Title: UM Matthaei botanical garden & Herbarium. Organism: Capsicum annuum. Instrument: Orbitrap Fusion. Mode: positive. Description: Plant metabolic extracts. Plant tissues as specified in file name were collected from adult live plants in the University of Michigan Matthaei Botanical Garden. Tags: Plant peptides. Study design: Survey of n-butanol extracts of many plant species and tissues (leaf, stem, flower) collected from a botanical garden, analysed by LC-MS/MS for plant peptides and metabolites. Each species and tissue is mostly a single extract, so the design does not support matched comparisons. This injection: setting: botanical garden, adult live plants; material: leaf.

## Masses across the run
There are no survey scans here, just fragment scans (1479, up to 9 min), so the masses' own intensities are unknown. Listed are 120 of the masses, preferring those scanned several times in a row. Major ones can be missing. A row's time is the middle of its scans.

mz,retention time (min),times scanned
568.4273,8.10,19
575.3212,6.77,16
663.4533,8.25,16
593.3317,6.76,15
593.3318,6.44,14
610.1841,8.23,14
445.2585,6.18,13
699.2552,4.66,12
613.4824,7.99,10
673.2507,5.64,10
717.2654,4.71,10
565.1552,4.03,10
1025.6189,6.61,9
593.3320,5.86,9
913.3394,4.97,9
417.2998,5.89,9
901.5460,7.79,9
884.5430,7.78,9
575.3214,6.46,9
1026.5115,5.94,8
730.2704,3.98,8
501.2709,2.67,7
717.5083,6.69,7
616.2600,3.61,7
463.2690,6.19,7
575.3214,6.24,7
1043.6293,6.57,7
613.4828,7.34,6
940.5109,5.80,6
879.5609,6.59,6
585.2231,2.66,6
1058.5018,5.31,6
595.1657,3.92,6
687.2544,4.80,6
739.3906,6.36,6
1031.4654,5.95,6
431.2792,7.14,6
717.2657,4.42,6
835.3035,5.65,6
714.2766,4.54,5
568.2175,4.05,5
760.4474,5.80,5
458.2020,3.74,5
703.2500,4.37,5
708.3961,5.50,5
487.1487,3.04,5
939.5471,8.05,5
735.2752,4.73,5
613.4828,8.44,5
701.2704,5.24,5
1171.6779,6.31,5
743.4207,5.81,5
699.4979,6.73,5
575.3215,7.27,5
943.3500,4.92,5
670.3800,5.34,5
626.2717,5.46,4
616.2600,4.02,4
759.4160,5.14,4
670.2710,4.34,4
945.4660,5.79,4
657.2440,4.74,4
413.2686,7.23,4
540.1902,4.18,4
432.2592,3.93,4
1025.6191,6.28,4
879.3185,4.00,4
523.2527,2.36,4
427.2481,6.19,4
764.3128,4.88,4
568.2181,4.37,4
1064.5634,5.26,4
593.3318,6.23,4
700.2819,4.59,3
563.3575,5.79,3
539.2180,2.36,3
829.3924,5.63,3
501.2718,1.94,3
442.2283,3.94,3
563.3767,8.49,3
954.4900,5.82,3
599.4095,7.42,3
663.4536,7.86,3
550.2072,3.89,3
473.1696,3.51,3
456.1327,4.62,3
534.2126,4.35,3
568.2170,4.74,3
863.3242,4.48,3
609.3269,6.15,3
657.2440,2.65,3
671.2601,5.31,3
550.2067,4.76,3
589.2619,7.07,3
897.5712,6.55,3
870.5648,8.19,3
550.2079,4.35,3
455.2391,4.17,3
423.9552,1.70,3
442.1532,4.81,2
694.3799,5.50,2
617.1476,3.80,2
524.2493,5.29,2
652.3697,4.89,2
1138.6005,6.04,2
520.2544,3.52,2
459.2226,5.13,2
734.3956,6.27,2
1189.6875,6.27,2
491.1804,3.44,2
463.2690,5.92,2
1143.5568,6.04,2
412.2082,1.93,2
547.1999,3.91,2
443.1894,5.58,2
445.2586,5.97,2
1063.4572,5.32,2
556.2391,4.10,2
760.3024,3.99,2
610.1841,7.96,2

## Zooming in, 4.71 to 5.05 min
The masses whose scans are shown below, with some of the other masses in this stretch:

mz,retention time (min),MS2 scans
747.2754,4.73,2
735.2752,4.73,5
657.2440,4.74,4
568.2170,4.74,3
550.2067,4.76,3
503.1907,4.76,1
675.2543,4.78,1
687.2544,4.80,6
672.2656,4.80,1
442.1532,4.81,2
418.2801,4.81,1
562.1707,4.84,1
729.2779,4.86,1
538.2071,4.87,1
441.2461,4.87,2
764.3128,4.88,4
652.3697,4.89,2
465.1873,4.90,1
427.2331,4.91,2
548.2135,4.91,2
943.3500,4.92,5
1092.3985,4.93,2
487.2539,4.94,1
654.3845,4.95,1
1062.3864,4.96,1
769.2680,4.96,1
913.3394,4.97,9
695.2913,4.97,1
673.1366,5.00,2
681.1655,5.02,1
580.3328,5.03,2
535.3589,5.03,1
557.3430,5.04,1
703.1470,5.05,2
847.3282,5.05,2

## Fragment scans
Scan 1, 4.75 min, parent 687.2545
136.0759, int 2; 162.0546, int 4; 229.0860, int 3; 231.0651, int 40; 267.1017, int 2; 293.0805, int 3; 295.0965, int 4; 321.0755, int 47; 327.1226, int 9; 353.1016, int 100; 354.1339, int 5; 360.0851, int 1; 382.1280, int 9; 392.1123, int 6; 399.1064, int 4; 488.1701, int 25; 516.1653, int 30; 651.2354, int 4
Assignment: Formula candidates: C37H39N2O11+, score 0.53. The first would be C37H38N2O11 as [M+H]+. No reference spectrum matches.

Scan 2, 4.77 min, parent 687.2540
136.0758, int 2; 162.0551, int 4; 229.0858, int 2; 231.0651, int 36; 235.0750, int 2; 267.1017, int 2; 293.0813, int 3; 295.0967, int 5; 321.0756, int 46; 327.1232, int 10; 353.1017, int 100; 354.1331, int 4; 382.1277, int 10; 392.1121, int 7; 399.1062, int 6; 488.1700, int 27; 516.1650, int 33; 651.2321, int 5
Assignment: Peaks explained: 516.1650 C15H29F3N3O13+, 399.1062 C10H21F2N2O12+, 392.1121 C11H20F2N3O10+, 382.1277 C10H22F2N3O10+, 321.0756 C19H13O5+, 231.0651 C13H11O4+. C23H42F3N4O16+ fits the precursor's mass; [M+H]+ of C23H41F3N4O16. Structure not assigned.

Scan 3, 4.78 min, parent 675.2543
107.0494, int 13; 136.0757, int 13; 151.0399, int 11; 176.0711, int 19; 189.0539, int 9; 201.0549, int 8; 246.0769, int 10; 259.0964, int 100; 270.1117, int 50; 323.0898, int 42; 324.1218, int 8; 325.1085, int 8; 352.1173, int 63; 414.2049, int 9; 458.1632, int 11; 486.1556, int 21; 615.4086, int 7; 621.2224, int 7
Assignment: Tentative composition C36H39N2O11+. Another ion of the same compound would help confirm this.

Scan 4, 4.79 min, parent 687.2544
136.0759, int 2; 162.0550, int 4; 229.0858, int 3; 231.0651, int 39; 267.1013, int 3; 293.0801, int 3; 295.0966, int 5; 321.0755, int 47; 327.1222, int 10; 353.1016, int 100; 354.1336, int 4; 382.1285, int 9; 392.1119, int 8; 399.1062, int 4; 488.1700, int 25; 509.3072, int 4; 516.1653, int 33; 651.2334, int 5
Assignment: Formula candidates: C37H39N2O11+, score 0.63. The first would be C37H38N2O11 as [M+H]+. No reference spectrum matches.

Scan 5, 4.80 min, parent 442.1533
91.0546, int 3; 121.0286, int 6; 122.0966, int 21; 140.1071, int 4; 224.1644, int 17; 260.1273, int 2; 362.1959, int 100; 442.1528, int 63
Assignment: Precursor loses SO3 to 362.1959. Fragments: 362.1959 C20H28NO5+, 224.1644 C13H22NO2+, 122.0966 C8H12N+. Likely formula C20H27NO8S ([M+H]+, ion C20H28NO8S+).

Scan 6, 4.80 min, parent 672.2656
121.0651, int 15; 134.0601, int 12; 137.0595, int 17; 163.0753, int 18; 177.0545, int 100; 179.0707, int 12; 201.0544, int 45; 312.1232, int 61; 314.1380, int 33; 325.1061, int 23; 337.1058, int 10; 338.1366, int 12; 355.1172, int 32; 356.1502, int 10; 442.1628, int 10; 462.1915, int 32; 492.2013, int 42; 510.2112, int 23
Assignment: Fragment formulas: 492.2013 C28H30NO7+, 355.1172 C20H19O6+, 314.1380 C18H20NO4+, 312.1232 C18H18NO4+, 201.0544 C12H9O3+, 177.0545 C10H9O3+. Likely formula C34H41NO13 ([M+H]+, ion C34H42NO13+).

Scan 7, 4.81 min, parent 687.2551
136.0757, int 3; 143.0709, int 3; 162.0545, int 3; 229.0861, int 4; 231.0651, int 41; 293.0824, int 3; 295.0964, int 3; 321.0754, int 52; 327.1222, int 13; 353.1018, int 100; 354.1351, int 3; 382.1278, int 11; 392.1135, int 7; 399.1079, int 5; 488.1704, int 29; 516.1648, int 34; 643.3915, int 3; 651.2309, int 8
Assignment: Likely formula C37H38N2O11 ([M+H]+, ion C37H39N2O11+). Class: Aryltetralin lignans. A better scan would help confirm this.

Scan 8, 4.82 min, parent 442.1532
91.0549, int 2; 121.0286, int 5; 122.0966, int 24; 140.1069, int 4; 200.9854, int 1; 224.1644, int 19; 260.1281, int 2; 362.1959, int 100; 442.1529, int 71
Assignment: Precursor loses SO3 to 362.1959. Likely formula C20H27NO8S ([M+H]+, ion C20H28NO8S+).

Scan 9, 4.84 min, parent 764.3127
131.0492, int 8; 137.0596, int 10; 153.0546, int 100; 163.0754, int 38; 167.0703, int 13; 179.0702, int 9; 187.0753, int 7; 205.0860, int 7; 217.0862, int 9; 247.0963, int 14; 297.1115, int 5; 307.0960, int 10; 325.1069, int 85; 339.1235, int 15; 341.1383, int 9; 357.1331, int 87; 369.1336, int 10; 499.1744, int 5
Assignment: Likely formula C37H46O16 ([M+NH4]+, ion C37H50NO16+).
Candidates for C37H46O16 [M+NH4]+, with the chance of each:
- COc1cc(C(O)C(CO)Oc2c(OC)cc(C3Oc4c(OC)cc(C=CCO)cc4C3COC3OC(CO)C(O)C(O)C3O)cc2OC)ccc1O (12%)
- COc1cc(C(O)C(CO)Oc2c(OC)cc(C3Oc4c(OC)cc(C=CCO)cc4C3CO)cc2OC)ccc1OC1OC(CO)C(O)C(O)C1O (in silico) (3%)
- other (85%)

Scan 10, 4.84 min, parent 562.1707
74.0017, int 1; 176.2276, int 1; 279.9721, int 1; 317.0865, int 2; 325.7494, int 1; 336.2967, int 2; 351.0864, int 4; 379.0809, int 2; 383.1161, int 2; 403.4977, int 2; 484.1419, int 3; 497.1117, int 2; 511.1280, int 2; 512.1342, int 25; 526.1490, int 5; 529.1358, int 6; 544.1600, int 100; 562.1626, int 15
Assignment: Tentative composition C30H28NO10+.
Candidates for C30H27NO10 [M+H]+, with the chance of each:
- COc1ccc(-c2c3n(c4c(=O)oc5cc(O)c(OC)cc5c24)C(O)Cc2c-3cc(OC)c(OC)c2OC)cc1O (11%)
- other (89%)

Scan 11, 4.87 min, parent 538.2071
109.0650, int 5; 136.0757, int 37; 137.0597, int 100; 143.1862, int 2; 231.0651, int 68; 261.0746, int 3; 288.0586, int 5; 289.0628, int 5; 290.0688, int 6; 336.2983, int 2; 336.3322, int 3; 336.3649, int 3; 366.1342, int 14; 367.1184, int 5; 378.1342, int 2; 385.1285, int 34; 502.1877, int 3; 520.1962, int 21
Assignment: Precursor loses H2O to 520.1962. Assigned product ions: 231.0651 C13H11O4+, 137.0597 C8H9O2+. Tentative composition C29H32NO9+.

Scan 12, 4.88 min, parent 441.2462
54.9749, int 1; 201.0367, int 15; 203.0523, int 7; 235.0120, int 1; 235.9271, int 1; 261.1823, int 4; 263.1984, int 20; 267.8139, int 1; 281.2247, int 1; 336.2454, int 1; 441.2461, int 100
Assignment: Likely formula C21H38O8 ([M+Na]+, ion C21H38NaO8+).

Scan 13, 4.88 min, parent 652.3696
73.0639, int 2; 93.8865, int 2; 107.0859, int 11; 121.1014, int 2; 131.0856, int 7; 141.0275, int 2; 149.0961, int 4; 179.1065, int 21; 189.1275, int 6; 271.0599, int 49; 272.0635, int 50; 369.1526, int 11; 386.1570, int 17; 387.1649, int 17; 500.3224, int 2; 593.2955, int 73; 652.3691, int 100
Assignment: Precursor loses C3H9N to 593.2955. Tentative composition C33H51N5NaO7+. Another ion of the same compound would help confirm this.

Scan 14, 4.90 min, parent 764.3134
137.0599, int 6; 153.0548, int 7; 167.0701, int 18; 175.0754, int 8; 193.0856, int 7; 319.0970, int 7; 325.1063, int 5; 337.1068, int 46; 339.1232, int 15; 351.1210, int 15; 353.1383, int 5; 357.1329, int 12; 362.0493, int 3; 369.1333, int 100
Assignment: Fragments: 369.1333 C21H21O6+, 339.1232 C20H19O5+, 337.1068 C20H17O5+, 167.0701 C9H11O3+. Likely formula C37H46O16 ([M+NH4]+, ion C37H50NO16+).

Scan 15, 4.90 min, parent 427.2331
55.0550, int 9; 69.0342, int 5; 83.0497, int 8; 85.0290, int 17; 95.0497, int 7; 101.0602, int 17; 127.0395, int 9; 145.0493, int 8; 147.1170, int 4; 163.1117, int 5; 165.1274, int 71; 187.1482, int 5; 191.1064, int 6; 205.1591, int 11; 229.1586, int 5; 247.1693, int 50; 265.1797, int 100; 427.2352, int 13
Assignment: Precursor loses C6H10O5 to 265.1797, C6H12O6 to 247.1693. Likely formula C22H34O8 ([M+H]+, ion C22H35O8+).

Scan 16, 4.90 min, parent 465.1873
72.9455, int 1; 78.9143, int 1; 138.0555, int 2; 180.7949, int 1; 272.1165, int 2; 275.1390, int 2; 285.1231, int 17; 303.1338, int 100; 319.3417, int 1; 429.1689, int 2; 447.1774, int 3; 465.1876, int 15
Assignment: Comes out with scan 15, and together they fit one molecule, C22H34O8, as [M+H]+ there and [M+K]+ here. From this scan alone: Likely formula C22H28N2O9 ([M+H]+, ion C22H29N2O9+).

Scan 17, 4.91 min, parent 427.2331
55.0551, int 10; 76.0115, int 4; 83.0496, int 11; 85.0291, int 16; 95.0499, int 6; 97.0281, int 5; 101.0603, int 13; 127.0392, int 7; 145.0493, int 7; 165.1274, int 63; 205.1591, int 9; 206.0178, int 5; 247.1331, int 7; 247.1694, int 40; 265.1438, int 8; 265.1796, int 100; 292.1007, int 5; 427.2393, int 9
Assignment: Precursor loses C6H10O5 to 265.1796, C6H12O6 to 247.1694. Likely formula C22H34O8 ([M+H]+, ion C22H35O8+).

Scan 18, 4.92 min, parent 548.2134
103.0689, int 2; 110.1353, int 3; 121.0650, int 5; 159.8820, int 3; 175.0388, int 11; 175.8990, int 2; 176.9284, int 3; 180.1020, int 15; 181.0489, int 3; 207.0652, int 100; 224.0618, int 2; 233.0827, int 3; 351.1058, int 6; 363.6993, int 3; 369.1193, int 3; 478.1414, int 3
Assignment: Tentative composition C27H34NO11+. Another ion of the same compound would help confirm this.

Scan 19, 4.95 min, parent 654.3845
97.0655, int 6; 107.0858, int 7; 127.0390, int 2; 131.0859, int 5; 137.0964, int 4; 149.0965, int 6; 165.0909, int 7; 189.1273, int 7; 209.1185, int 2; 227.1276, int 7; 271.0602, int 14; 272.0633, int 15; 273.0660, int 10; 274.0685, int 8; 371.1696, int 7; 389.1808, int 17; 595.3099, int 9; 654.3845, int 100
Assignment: Precursor loses C3H9N to 595.3099. Small ions: 149.0965 C10H13O+, 137.0964 C9H13O+, 131.0859 C10H11+, 127.0390 C6H7O3+, 107.0858 C8H11+. No formula scored well. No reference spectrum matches.

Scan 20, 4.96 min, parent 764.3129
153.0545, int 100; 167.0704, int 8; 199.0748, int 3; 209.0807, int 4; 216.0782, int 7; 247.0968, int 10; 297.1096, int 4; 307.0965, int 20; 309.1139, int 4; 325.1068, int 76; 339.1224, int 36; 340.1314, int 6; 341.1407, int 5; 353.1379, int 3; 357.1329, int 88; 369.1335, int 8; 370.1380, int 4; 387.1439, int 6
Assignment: Likely formula C37H46O16 ([M+NH4]+, ion C37H50NO16+). Class: 2-arylbenzofuran flavonoids.
Candidates for C37H46O16 [M+NH4]+, with the chance of each:
- COc1cc(C(O)C(CO)Oc2c(OC)cc(C3Oc4c(OC)cc(C=CCO)cc4C3COC3OC(CO)C(O)C(O)C3O)cc2OC)ccc1O (13%)
- COc1cc(C(O)C(CO)Oc2c(OC)cc(C3Oc4c(OC)cc(C=CCO)cc4C3CO)cc2OC)ccc1OC1OC(CO)C(O)C(O)C1O (in silico) (3%)
- other (84%)

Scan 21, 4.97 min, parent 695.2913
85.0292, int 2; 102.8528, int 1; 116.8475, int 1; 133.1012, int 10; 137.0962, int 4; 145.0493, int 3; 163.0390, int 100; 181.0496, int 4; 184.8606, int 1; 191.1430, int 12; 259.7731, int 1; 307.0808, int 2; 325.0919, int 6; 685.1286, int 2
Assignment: Assigned ions: 191.1430 C13H19O+, 163.0390 C9H7O3+, 133.1012 C10H13+. The ion is C34H47O15+.

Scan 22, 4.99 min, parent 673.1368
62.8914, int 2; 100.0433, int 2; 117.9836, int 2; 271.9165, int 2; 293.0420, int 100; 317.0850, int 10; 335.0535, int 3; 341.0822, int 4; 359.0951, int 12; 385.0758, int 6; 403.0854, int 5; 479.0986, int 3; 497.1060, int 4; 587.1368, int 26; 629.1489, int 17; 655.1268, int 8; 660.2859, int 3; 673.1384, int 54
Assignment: Precursor loses C3H2O3 to 587.1368. Assigned ions: 629.1489 C28H30NaO15+, 587.1368 C26H28NaO14+, 359.0951 C13H20NaO10+, 293.0420 C15H10NaO5+. [M+Na]+ of C29H30O17; a weak lead is Malonylapiin, O=C(O)CC(=O)OCC1OC(Oc2cc(O)c3c(=O)cc(-c4ccc(O)cc4)oc3c2)C(OC2OCC(O)(CO)C2O)C(O)C1O or something close to it.
Candidates for C29H30O17 [M+Na]+, with the chance of each:
- Malonylapiin, O=C(O)CC(=O)OCC1OC(Oc2cc(O)c3c(=O)cc(-c4ccc(O)cc4)oc3c2)C(OC2OCC(O)(CO)C2O)C(O)C1O (11%)
- other (89%)

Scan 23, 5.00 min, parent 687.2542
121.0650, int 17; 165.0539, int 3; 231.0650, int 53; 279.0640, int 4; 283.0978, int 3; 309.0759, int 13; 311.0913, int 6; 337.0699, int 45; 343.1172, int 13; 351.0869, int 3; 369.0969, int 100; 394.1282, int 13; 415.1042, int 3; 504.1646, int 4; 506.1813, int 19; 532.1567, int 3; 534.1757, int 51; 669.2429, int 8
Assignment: Likely formula C37H38N2O11 ([M+H]+, ion C37H39N2O11+).

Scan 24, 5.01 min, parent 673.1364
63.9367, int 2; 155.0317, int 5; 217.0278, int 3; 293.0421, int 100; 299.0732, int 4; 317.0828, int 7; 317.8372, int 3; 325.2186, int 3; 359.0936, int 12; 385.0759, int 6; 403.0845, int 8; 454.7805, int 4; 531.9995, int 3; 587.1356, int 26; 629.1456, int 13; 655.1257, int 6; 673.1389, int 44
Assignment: Precursor loses CO2 to 629.1456, C3H2O3 to 587.1356. [M+Na]+ of C29H30O17; a weak lead is Malonylapiin, O=C(O)CC(=O)OCC1OC(Oc2cc(O)c3c(=O)cc(-c4ccc(O)cc4)oc3c2)C(OC2OCC(O)(CO)C2O)C(O)C1O or something close to it.
Candidates for C29H30O17 [M+Na]+, with the chance of each:
- Malonylapiin, O=C(O)CC(=O)OCC1OC(Oc2cc(O)c3c(=O)cc(-c4ccc(O)cc4)oc3c2)C(OC2OCC(O)(CO)C2O)C(O)C1O (10%)
- other (90%)

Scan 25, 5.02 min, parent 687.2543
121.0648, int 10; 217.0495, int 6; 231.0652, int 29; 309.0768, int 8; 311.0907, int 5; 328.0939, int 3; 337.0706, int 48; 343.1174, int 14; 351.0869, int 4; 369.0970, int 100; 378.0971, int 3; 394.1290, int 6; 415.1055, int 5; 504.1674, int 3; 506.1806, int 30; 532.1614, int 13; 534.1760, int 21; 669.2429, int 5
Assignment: Likely formula C37H38N2O11 ([M+H]+, ion C37H39N2O11+).

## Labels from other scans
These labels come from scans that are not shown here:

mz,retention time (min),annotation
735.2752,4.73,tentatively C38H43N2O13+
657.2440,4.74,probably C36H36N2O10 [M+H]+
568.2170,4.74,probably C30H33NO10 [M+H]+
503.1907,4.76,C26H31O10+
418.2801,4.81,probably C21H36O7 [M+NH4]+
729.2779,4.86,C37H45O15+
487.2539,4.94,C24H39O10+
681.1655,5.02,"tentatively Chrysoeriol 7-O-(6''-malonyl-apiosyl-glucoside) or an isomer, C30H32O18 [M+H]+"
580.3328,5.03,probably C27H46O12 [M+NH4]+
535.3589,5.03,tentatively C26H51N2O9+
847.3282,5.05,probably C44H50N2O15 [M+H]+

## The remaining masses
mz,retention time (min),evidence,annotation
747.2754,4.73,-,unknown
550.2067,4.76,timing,probably [M+H-H2O]+ of the molecule that gives 568.2170 (C30H33NO10)
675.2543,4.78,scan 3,tentatively C36H39N2O11+
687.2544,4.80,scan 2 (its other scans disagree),probably C23H41F3N4O16 [M+H]+
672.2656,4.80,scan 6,probably C34H41NO13 [M+H]+
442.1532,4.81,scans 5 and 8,probably C20H27NO8S [M+H]+
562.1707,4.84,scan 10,tentatively C30H28NO10+
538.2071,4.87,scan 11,tentatively C29H32NO9+
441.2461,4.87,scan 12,probably C21H38O8 [M+Na]+
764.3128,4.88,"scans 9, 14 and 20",probably C37H46O16 [M+NH4]+
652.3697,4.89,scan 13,tentatively C33H51N5NaO7+
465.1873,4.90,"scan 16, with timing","probably C22H28N2O9 [M+H]+, though it may just be [M+K]+ of the molecule that gives 427.2331 (C22H34O8)"
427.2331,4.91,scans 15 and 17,probably C22H34O8 [M+H]+
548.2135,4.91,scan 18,tentatively C27H34NO11+
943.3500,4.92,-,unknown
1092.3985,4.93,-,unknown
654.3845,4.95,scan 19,unknown
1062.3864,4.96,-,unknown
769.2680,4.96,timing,probably [M+Na]+ of the molecule that gives 764.3128 (C37H46O16)
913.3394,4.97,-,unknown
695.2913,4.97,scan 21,C34H47O15+
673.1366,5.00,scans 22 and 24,"tentatively Malonylapiin or an isomer, C29H30O17 [M+Na]+"
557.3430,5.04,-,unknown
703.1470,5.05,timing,probably [M+Na]+ of the molecule that gives 681.1655 (C30H32O18)

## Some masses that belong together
- At 4.74 min, 2 masses probably come from one molecule, C30H33NO10: 568.2170 [M+H]+ and 550.2067 [M+H-H2O]+.
- At 4.88 min, 2 masses probably come from one molecule, C37H46O16: 764.3128 [M+NH4]+ and 769.2680 [M+Na]+.
- At 5.02 min, 2 masses probably come from one molecule, tentatively Chrysoeriol 7-O-(6''-malonyl-apiosyl-glucoside) or an isomer (C30H32O18): 681.1655 [M+H]+ and 703.1470 [M+Na]+.